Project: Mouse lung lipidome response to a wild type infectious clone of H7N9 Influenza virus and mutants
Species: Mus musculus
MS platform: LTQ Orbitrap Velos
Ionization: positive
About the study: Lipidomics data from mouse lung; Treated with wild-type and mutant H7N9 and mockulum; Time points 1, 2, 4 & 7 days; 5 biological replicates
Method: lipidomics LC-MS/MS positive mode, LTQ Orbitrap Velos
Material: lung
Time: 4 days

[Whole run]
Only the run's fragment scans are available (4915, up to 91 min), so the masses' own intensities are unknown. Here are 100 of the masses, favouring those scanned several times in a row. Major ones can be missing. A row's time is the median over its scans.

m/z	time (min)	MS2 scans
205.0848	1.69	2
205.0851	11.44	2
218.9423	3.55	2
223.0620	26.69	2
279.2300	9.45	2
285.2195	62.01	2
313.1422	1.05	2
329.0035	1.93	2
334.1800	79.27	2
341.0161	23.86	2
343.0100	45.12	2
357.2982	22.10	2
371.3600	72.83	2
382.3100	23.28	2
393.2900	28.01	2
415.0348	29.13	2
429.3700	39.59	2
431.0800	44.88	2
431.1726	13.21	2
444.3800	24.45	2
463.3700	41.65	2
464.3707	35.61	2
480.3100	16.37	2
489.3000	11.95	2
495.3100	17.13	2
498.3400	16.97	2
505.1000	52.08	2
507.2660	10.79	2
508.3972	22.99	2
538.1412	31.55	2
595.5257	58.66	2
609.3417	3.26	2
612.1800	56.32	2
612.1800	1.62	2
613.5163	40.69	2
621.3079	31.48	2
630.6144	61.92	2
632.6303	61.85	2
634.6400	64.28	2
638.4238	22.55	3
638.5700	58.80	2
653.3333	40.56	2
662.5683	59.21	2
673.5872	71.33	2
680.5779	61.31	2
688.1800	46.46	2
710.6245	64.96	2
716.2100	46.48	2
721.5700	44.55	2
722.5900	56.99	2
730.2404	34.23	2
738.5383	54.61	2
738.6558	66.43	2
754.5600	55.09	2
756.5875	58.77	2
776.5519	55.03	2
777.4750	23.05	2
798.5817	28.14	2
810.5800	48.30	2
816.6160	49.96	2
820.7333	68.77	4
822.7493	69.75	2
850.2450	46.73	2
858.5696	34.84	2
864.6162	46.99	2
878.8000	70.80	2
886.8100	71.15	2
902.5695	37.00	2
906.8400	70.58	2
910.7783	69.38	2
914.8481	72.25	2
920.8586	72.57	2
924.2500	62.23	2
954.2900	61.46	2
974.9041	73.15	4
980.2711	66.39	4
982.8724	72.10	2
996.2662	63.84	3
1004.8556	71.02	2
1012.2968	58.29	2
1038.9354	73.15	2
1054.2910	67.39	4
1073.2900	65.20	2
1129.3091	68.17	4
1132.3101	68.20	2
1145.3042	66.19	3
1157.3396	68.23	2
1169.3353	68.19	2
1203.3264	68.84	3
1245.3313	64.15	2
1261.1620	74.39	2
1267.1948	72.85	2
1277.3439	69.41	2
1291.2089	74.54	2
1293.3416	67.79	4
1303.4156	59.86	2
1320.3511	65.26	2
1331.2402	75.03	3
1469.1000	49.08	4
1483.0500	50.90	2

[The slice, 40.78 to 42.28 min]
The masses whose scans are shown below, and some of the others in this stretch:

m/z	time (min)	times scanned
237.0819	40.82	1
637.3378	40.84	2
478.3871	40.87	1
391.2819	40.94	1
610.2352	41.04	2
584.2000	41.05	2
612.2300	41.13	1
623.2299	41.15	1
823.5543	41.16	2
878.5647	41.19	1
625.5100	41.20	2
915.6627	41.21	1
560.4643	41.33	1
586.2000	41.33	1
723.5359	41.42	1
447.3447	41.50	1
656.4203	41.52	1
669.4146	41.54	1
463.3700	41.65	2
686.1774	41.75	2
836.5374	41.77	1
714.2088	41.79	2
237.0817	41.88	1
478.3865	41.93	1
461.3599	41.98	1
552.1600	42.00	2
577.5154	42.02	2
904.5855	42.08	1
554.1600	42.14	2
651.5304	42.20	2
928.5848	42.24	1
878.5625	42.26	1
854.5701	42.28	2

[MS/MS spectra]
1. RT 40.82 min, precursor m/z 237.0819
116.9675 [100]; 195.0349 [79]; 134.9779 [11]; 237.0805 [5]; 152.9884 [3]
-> Reads as inorganic or metal-containing ion. Estimated probability 0.93.

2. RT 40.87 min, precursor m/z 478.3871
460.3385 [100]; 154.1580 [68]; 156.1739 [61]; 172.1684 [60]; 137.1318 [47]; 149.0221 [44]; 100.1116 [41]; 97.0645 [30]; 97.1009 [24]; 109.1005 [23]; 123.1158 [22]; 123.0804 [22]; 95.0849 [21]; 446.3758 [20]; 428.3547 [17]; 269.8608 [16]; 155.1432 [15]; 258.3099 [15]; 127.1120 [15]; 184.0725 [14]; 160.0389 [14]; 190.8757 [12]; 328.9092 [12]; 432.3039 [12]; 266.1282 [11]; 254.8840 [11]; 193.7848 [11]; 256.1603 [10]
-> Fragments with one fitting formula: 156.1739 C10H22N+, 154.1580 C10H20N+, 137.1318 C10H17+, 123.1158 C9H15+, 123.0804 C8H11O+, 109.1005 C8H13+, 100.1116 C6H14N+, 97.1009 C7H13+, 97.0645 C6H9O+, 95.0849 C7H11+.

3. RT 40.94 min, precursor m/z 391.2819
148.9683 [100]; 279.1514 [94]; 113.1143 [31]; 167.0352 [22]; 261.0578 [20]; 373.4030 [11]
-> C24H39O4+; most likely C24H38O4 as [M+H]+. No structure assigned. Much of the strong signal is not assigned to this ion.

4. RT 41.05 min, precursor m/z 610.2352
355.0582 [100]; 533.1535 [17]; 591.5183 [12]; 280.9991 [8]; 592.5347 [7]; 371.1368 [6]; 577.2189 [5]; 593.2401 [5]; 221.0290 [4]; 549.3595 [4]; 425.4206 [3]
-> Reads as siloxane background ion. This scan alone may not settle the call. Estimated probability 0.93.

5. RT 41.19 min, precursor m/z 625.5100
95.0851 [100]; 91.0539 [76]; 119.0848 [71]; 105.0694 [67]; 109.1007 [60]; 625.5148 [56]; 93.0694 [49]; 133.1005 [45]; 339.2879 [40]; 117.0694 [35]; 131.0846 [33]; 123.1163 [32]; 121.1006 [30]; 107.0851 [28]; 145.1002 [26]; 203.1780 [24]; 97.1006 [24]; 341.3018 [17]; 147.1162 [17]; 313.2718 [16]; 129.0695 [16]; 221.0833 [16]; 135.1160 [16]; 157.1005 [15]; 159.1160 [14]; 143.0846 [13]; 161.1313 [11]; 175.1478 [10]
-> Fragments with one fitting formula: 161.1313 C12H17+, 159.1160 C12H15+, 157.1005 C12H13+, 147.1162 C11H15+, 145.1002 C11H13+, 143.0846 C11H11+, 135.1160 C10H15+, 133.1005 C10H13+, 131.0846 C10H11+, 129.0695 C10H9+, 123.1163 C9H15+, 121.1006 C9H13+, 119.0848 C9H11+, 117.0694 C9H9+, 109.1007 C8H13+, 107.0851 C8H11+, 105.0694 C8H9+, 97.1006 C7H13+, 95.0851 C7H11+, 93.0694 C7H9+, 91.0539 C7H7+. Formula candidates: C36H69N2O6+, score 0.25.

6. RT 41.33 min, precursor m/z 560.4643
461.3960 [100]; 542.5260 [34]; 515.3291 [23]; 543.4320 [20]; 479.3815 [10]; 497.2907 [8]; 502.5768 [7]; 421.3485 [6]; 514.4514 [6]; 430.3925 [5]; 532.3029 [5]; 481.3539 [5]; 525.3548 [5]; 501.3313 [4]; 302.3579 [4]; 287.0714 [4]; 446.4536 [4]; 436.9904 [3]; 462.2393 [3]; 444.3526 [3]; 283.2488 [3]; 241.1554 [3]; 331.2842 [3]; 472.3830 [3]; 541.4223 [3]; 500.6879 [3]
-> Tentative composition C35H62NO4+. Estimated probability 0.54.
Assigned peaks:
461.3960 C30H53O3+

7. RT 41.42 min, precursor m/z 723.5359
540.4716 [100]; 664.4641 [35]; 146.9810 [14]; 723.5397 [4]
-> [M+Na]+ of SM 34:2;O2, C39H77N2O6P. Estimated probability 0.98.
Assigned peaks:
146.9810 C2H5NaO4P+
540.4716 C34H63NNaO2+
664.4641 C36H68NNaO6P+
723.5397 precursor

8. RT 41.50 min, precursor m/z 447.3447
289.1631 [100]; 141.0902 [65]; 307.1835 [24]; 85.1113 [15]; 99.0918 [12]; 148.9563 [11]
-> Tentative composition C28H47O4+. Much of the strong signal is not assigned to this ion.

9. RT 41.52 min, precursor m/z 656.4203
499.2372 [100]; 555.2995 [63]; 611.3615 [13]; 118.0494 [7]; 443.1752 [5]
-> Mass differences fit C2H7N to 611.3615. Fragments with one fitting formula: 118.0494 C4H8NO3+. Formula candidates: C31H62NO13+, score 0.20.

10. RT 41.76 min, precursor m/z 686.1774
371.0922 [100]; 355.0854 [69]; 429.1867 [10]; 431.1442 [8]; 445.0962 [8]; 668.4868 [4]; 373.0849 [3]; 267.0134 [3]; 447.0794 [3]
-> Reads as siloxane background ion. This scan alone may not settle the call. Estimated probability 0.93.

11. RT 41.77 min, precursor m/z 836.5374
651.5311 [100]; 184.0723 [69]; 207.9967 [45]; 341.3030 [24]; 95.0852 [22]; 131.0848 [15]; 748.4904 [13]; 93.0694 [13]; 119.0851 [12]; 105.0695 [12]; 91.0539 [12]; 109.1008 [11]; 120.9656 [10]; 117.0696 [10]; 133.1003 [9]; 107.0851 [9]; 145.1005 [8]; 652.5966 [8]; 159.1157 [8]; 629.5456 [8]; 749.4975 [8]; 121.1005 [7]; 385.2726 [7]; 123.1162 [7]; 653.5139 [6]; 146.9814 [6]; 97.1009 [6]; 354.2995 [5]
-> A weak lead: PS 40:6, C46H78NO10P, [M+H]+. Estimated probability 0.68.
Assigned peaks:
91.0539 C7H7+
93.0694 C7H9+
95.0852 C7H11+
97.1009 C7H13+
105.0695 C8H9+
107.0851 C8H11+
109.1008 C8H13+
117.0696 C9H9+
119.0851 C9H11+
121.1005 C9H13+
123.1162 C9H15+
131.0848 C10H11+
133.1003 C10H13+
145.1005 C11H13+
159.1157 C12H15+
184.0723 C5H15NO4P+
341.3030 C21H41O3+
354.2995 C21H40NO3+
385.2726 C25H37O3+
629.5456 C41H73O4+
652.5966 C44H78NO2+
748.4904 C42H71NO8P+

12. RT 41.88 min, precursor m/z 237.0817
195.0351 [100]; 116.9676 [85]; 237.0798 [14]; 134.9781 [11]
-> Reads as inorganic or metal-containing ion. Estimated probability 0.93.

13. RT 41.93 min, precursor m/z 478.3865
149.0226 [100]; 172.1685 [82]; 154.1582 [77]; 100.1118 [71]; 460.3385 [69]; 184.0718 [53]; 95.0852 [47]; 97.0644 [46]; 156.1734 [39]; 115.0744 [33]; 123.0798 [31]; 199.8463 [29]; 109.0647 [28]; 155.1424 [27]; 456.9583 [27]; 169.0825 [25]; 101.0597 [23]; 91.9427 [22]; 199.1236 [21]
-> Fragments with one fitting formula: 156.1734 C10H22N+, 155.1424 C10H19O+, 154.1582 C10H20N+, 109.0647 C7H9O+, 101.0597 C5H9O2+, 100.1118 C6H14N+, 97.0644 C6H9O+, 95.0852 C7H11+.

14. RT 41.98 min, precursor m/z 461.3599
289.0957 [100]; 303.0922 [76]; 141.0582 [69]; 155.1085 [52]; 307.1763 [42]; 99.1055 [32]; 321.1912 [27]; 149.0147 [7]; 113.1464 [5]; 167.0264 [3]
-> Tentative composition C29H49O4+. Another ion of the same compound would help confirm this. Much of the strong signal is not assigned to this ion.

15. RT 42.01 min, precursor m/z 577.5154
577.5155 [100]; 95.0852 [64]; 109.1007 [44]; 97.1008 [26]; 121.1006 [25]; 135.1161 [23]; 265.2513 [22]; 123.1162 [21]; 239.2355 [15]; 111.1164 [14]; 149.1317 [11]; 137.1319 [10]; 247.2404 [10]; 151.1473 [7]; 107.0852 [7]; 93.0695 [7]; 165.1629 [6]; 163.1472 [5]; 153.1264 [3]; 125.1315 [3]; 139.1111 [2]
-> Composition C37H69O4+; not identified further. Estimated probability 1.00.
Assigned peaks:
93.0695 C7H9+
95.0852 C7H11+
97.1008 C7H13+
107.0852 C8H11+
109.1007 C8H13+
111.1164 C8H15+
121.1006 C9H13+
123.1162 C9H15+
125.1315 C9H17+
135.1161 C10H15+
137.1319 C10H17+
149.1317 C11H17+
151.1473 C11H19+
153.1264 C10H17O+
163.1472 C12H19+
165.1629 C12H21+
239.2355 C16H31O+
247.2404 C18H31+
265.2513 C18H33O+
577.5155 precursor

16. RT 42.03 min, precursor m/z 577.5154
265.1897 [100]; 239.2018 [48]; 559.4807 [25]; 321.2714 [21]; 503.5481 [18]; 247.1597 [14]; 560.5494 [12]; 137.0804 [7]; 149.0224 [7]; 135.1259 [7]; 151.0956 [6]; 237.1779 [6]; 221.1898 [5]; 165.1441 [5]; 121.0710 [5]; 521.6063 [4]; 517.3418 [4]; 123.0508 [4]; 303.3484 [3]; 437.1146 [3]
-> Tentative composition C37H69O4+. This scan alone may not settle the call.

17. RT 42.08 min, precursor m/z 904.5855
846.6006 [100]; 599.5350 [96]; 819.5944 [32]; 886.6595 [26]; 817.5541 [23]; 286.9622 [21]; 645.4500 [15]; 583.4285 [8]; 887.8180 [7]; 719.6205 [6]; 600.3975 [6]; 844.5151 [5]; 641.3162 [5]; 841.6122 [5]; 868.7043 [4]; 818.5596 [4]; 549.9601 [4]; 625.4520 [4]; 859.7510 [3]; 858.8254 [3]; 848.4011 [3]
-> Tentative composition C47H87NO13P+.

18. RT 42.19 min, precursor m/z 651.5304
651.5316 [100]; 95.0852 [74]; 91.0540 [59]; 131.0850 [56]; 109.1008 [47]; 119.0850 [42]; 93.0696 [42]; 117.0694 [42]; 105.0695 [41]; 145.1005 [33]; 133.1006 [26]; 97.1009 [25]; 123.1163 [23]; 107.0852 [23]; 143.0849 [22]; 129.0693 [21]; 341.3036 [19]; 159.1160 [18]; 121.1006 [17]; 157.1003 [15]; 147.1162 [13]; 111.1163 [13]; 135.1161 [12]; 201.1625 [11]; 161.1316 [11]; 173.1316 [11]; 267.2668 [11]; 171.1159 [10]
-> C43H71O4+; most likely C43H72O5 as [M+H-H2O]+. No structure assigned. Estimated probability 0.95.
Assigned peaks:
91.0540 C7H7+
93.0696 C7H9+
95.0852 C7H11+
97.1009 C7H13+
105.0695 C8H9+
107.0852 C8H11+
109.1008 C8H13+
111.1163 C8H15+
117.0694 C9H9+
119.0850 C9H11+
121.1006 C9H13+
123.1163 C9H15+
129.0693 C10H9+
131.0850 C10H11+
133.1006 C10H13+
135.1161 C10H15+
143.0849 C11H11+
145.1005 C11H13+
147.1162 C11H15+
157.1003 C12H13+
159.1160 C12H15+
161.1316 C12H17+
171.1159 C13H15+
173.1316 C13H17+
201.1625 C15H21+
267.2668 C18H35O+
341.3036 C21H41O3+
651.5316 precursor

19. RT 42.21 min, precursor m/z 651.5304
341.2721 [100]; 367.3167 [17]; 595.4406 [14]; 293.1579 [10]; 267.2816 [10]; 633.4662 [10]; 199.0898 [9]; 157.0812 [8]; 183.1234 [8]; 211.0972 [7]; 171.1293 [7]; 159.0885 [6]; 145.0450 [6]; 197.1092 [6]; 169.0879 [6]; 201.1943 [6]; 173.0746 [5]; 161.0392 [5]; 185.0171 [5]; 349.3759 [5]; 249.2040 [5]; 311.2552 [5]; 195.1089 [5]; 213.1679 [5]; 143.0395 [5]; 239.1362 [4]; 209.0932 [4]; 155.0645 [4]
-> Composition C43H71O4+; not identified further. This scan alone may not settle the call. Much of the strong signal is not assigned to this ion.

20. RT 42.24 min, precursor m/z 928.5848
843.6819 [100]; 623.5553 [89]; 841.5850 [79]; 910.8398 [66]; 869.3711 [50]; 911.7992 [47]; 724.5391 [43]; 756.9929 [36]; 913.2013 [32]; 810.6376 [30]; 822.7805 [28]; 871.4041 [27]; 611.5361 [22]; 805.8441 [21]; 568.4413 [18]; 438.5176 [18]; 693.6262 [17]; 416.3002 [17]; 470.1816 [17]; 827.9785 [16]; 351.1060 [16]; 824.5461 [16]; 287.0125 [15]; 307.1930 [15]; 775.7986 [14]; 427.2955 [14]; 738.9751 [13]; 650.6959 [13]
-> Tentative composition C49H87NO13P+. This scan alone may not settle the call.

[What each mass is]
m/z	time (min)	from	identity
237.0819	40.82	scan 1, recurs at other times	probably an inorganic or metal-containing ion (perhaps background, or a peak's tail)
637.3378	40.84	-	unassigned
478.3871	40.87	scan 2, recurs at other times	unassigned (perhaps background, or a peak's tail)
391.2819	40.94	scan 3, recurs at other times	probably C24H38O4 [M+H]+ (the spectrum may be mixed) (perhaps background, or a peak's tail)
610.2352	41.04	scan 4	probably a siloxane background ion
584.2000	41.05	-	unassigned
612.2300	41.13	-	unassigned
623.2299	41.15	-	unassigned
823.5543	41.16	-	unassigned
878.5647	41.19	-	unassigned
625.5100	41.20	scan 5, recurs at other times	unassigned (perhaps background, or a peak's tail)
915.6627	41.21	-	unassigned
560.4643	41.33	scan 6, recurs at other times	tentatively C35H62NO4+ (perhaps background, or a peak's tail)
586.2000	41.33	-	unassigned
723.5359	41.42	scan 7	SM 34:2;O2, C39H77N2O6P [M+Na]+
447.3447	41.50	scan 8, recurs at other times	tentatively C28H47O4+ (the spectrum may be mixed) (perhaps background, or a peak's tail)
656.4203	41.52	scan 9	unassigned
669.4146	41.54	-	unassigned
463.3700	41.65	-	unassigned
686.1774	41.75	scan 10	probably a siloxane background ion
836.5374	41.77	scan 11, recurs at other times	tentatively PS 40:6, C46H78NO10P [M+H]+ (perhaps background, or a peak's tail)
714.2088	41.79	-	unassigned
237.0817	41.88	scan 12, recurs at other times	probably an inorganic or metal-containing ion (perhaps background, or a peak's tail)
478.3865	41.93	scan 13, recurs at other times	unassigned (perhaps background, or a peak's tail)
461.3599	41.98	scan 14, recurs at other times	tentatively C29H49O4+ (the spectrum may be mixed) (perhaps background, or a peak's tail)
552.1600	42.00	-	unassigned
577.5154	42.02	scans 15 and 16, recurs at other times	C37H69O4+ (perhaps background, or a peak's tail)
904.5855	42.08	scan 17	tentatively C47H87NO13P+
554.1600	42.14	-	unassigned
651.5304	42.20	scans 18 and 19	probably C43H72O5 [M+H-H2O]+
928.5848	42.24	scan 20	tentatively C49H87NO13P+
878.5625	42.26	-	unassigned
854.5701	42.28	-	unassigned